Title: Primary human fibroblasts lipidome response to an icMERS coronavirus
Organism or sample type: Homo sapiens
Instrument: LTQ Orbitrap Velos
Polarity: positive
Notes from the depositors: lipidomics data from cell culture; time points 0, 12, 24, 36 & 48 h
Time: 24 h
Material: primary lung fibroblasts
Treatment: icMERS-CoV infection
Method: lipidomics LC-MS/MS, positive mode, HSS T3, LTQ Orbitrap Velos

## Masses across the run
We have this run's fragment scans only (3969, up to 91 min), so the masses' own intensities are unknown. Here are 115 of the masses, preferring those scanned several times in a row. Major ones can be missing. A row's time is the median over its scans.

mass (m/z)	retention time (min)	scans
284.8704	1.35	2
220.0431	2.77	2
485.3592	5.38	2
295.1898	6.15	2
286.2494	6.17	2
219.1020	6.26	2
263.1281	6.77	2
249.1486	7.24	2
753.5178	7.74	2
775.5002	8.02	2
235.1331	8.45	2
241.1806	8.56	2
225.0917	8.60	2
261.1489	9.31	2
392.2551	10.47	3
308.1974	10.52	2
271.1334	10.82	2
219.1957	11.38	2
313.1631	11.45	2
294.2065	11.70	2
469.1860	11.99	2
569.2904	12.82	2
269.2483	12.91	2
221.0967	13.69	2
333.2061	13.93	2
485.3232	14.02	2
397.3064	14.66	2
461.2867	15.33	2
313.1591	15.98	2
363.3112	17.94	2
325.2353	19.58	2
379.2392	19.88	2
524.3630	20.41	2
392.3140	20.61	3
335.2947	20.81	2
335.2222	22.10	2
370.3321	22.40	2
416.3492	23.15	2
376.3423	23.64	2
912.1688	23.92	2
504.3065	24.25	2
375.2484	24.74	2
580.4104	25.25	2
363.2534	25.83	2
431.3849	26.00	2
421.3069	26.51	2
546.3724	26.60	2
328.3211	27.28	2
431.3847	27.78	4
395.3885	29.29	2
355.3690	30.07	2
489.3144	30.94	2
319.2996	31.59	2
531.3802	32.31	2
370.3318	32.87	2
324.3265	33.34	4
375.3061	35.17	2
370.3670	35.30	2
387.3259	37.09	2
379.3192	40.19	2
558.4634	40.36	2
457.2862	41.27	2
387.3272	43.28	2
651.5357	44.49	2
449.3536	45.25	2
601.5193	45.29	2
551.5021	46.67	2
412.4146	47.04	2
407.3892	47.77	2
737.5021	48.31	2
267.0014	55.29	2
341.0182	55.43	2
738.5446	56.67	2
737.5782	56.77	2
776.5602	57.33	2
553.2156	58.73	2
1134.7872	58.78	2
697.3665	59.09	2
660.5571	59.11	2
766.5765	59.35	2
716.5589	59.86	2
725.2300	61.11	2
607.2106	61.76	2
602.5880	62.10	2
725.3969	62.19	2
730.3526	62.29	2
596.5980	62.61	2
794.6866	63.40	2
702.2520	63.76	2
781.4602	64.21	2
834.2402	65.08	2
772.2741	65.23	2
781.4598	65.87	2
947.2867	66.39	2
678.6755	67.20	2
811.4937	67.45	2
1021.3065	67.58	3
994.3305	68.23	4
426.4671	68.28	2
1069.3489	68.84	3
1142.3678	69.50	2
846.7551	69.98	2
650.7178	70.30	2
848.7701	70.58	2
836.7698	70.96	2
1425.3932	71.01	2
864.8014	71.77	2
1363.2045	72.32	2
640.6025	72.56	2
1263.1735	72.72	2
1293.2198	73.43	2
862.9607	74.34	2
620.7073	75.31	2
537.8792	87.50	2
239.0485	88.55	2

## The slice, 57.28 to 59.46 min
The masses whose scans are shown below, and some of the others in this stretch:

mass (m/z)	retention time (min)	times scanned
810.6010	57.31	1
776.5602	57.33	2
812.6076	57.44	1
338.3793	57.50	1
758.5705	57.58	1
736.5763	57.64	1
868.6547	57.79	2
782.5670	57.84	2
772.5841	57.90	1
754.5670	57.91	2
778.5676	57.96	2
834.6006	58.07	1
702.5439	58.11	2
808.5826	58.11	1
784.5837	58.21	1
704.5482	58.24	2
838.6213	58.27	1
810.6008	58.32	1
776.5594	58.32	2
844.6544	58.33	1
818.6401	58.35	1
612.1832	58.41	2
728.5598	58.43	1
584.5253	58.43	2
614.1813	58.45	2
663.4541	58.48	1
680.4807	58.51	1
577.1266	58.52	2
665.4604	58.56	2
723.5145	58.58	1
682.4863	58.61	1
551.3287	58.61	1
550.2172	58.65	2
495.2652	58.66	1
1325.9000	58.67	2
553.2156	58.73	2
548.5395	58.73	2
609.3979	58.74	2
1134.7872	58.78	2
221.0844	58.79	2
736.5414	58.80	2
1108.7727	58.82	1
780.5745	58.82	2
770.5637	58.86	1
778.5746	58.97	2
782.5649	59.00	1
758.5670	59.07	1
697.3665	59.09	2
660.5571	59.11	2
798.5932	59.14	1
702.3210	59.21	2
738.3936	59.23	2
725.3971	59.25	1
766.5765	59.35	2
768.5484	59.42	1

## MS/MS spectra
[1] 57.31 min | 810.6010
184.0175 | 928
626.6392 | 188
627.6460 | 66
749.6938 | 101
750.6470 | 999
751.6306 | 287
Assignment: Best ion formula, uncertain: C46H85NO8P+. A better scan would help confirm this.

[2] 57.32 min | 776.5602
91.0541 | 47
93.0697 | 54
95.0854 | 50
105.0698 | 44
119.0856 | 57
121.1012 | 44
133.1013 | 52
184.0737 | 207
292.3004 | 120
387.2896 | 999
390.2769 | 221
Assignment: Composition C45H79NO7P+; not identified further. Estimated probability 1.00.
Assigned peaks: m/z 91.0541 C7H7+; m/z 93.0697 C7H9+; m/z 95.0854 C7H11+; m/z 105.0698 C8H9+; m/z 119.0856 C9H11+; m/z 121.1012 C9H13+; m/z 133.1013 C10H13+; m/z 184.0737 C5H15NO4P+; m/z 292.3004 C20H38N+; m/z 387.2896 C25H39O3+; m/z 390.2769 C20H41NO4P+

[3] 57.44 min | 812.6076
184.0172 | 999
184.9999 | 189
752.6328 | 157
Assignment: Best ion formula, uncertain: C46H85NO8P+. What was isolated is the M+2 isotope of that ion.

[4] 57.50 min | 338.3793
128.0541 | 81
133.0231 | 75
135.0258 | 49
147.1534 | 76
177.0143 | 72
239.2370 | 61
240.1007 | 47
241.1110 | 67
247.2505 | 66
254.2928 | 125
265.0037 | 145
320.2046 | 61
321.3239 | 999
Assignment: Best ion formula, uncertain: C23H48N+. A better scan would help confirm this. Some main peaks are unassigned, so the spectrum may be mixed.

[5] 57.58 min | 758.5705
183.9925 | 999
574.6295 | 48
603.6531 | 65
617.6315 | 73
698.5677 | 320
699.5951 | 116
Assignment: Composition C42H81NO8P+; not identified further. Estimated probability 0.93. Likely class: Glycerophospholipids.
Assigned peaks: m/z 183.9925 C7H5O4P+•; m/z 574.6295 C40H80N+ (C2HO8P lost)

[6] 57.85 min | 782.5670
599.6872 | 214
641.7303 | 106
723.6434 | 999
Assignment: Composition C42H82NNaO8P+; not identified further. A better scan would help confirm this. Some main peaks are unassigned, so the spectrum may be mixed.

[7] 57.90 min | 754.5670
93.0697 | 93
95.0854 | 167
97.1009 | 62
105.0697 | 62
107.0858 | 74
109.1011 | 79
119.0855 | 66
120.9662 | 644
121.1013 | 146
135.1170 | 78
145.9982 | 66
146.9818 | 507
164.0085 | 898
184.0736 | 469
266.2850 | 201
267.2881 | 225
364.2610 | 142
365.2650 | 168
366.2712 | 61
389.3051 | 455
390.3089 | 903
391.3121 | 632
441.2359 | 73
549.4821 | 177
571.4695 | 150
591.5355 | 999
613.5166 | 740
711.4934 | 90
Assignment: Small ions: 135.1170 C10H15+, 121.1013 C9H13+, 119.0855 C9H11+, 109.1011 C8H13+, 107.0858 C8H11+, 105.0697 C8H9+, 97.1009 C7H13+, 95.0854 C7H11+, 93.0697 C7H9+.

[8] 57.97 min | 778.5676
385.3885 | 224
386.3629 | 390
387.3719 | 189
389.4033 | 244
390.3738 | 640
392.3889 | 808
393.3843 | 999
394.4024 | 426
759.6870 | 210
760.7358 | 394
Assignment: Best ion formula, uncertain: C45H79NO7P+. What was isolated is the M+2 isotope of that ion. Estimated probability 0.63.

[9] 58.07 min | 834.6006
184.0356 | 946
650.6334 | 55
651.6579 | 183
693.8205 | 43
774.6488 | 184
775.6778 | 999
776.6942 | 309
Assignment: Best ion formula, uncertain: C48H85NO8P+. A better scan would help confirm this. Some main peaks are unassigned, so the spectrum may be mixed.

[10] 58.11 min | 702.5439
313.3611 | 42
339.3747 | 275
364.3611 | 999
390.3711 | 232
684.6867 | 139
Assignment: Composition C39H77NO7P+; not identified further. A better scan would help confirm this. Some main peaks are unassigned, so the spectrum may be mixed.

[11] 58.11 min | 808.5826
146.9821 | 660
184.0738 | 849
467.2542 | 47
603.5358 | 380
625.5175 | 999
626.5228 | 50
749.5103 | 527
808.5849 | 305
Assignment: Tentatively the lipid PC 36:2 (C44H84NO8P, [M+Na]+). A better scan would help confirm this. Estimated probability 0.66.
Assigned peaks: m/z 146.9821 C2H5NaO4P+; m/z 467.2542 C23H41NaO6P+; m/z 749.5103 C41H75NaO8P+ (C3H9N lost); m/z 808.5849 precursor

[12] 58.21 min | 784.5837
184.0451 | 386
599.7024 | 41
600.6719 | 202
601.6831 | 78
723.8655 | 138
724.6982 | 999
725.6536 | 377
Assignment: Best ion formula, uncertain: C44H83NO8P+. Some main peaks are unassigned, so the spectrum may be mixed.

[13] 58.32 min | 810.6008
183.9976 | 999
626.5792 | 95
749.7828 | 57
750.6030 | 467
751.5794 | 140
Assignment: Composition C46H85NO8P+; not identified further. A better scan would help confirm this. Some main peaks are unassigned, so the spectrum may be mixed.

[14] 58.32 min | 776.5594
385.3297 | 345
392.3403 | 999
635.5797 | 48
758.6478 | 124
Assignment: Composition C45H79NO7P+; not identified further. A better scan would help confirm this. Estimated probability 0.97.
Assigned peaks: m/z 385.3297 C23H45O4+; m/z 635.5797 C44H75O2+ (CH4NO5P lost)

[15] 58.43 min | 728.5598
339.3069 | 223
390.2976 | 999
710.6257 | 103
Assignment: Best ion formula, uncertain: C41H79NO7P+. A better scan would help confirm this.

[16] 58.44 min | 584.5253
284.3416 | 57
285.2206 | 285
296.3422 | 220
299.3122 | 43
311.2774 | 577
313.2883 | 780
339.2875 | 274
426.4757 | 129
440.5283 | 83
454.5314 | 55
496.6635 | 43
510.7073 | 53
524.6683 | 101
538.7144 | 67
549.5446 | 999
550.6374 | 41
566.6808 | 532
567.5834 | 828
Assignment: Best ion formula, uncertain: C35H70NO5+. Some main peaks are unassigned, so the spectrum may be mixed.

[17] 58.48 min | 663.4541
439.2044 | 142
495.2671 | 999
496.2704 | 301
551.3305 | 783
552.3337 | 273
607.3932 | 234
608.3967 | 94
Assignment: Tris(2,4-di-tert-butylphenyl)phosphate, C42H63O4P, [M+H]+, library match (level 2). SMILES CC(C)(C)c1ccc(OP(=O)(Oc2ccc(C(C)(C)C)cc2C(C)(C)C)Oc2ccc(C(C)(C)C)cc2C(C)(C)C)c(C(C)(C)C)c1.
Assigned peaks: m/z 439.2044 C26H32O4P+; m/z 495.2671 C30H40O4P+ (C12H24 lost); m/z 551.3305 C34H48O4P+ (C8H16 lost); m/z 607.3932 C38H56O4P+ (C4H8 lost)

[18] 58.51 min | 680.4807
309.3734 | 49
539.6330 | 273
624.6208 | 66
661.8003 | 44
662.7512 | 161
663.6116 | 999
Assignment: Best ion formula, uncertain: C42H67NO4P+. Another ion of the same compound would help confirm this. Some main peaks are unassigned, so the spectrum may be mixed.

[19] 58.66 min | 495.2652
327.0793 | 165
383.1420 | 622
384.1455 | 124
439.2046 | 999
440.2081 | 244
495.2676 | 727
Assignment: Composition C30H40O4P+; not identified further. Estimated probability 1.00. Likely class: Organic phosphoric acids and derivatives.
Assigned peaks: m/z 327.0793 C18H16O4P+ (C12H24 lost); m/z 383.1420 C22H24O4P+ (C8H16 lost); m/z 439.2046 C26H32O4P+ (C4H8 lost); m/z 495.2676 precursor

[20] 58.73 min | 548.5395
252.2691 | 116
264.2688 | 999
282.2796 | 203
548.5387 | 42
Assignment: Level 3: Cer 18:1;O2/18:0 | C36H71NO3 | [M+H-H2O]+. Double-bond positions are not determined.
Assigned peaks: m/z 252.2691 C17H34N+; m/z 264.2688 C18H34N+; m/z 282.2796 C18H36NO+; m/z 548.5387 precursor

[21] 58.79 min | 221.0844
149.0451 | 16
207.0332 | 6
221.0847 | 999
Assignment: Reads as siloxane background ion. Estimated probability 0.95.

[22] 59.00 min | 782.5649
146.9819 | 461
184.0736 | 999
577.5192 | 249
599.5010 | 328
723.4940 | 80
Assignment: Composition C42H82NNaO8P+; not identified further. Estimated probability 0.97.
Assigned peaks: m/z 146.9819 C2H5NaO4P+; m/z 723.4940 C39H73NaO8P+ (C3H9N lost)

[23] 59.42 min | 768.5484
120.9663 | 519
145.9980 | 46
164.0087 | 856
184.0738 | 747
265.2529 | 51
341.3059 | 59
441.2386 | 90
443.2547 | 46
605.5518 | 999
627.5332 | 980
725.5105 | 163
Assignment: Composition C41H80NNaO8P+; not identified further. Estimated probability 0.97.
Assigned peaks: m/z 145.9980 C2H6NNaO3P+; m/z 164.0087 C2H8NNaO4P+; m/z 265.2529 C18H33O+; m/z 341.3059 C21H41O3+; m/z 441.2386 C21H39NaO6P+; m/z 605.5518 C39H73O4+ (C2H7NNaO4P lost); m/z 627.5332 C39H72NaO4+ (C2H8NO4P lost); m/z 725.5105 C39H75NaO8P+ (C2H5N lost)

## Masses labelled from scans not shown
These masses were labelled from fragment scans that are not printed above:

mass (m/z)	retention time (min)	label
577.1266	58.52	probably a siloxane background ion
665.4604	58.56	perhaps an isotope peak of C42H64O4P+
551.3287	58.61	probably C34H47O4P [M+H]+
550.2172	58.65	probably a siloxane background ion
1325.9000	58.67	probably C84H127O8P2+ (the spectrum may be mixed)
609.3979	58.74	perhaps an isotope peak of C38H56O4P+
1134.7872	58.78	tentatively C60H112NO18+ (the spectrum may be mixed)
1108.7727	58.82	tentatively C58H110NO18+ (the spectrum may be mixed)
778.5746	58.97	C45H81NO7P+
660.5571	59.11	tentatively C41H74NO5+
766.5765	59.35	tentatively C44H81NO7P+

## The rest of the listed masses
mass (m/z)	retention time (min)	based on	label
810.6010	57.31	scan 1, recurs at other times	tentatively C46H85NO8P+ (perhaps background, or a peak's tail)
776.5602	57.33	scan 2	C45H79NO7P+
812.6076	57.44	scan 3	perhaps an isotope peak of C46H85NO8P+
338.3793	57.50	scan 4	tentatively C23H48N+ (the spectrum may be mixed)
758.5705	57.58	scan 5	C42H81NO8P+
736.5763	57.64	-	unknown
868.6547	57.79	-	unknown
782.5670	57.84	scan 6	probably C42H82NNaO8P+ (the spectrum may be mixed)
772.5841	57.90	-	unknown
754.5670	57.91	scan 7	unknown
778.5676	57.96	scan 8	perhaps an isotope peak of C45H79NO7P+
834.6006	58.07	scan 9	tentatively C48H85NO8P+ (the spectrum may be mixed)
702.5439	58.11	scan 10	probably C39H77NO7P+ (the spectrum may be mixed)
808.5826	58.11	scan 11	tentatively PC 36:2, C44H84NO8P [M+Na]+
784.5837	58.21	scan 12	tentatively C44H83NO8P+ (the spectrum may be mixed)
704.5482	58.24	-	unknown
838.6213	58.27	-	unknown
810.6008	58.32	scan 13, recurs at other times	probably C46H85NO8P+ (the spectrum may be mixed) (perhaps background, or a peak's tail)
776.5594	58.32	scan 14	probably C45H79NO7P+
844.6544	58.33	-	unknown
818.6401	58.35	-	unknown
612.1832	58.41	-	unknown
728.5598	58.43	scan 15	tentatively C41H79NO7P+
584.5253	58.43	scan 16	tentatively C35H70NO5+ (the spectrum may be mixed)
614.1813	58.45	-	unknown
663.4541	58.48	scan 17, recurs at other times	putatively Tris(2,4-di-tert-butylphenyl)phosphate, C42H63O4P [M+H]+, usually a lab contaminant (perhaps background, or a peak's tail)
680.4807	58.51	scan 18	tentatively C42H67NO4P+ (the spectrum may be mixed)
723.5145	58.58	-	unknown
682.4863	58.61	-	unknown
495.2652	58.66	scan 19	C30H40O4P+
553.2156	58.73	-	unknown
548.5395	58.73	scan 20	Cer 18:1;O2/18:0, C36H71NO3 [M+H-H2O]+
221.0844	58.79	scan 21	probably a siloxane background ion
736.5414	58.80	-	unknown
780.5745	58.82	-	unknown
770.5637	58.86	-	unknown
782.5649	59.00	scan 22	C42H82NNaO8P+
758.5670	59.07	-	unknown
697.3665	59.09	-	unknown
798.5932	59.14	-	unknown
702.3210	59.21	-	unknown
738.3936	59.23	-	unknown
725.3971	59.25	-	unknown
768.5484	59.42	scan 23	C41H80NNaO8P+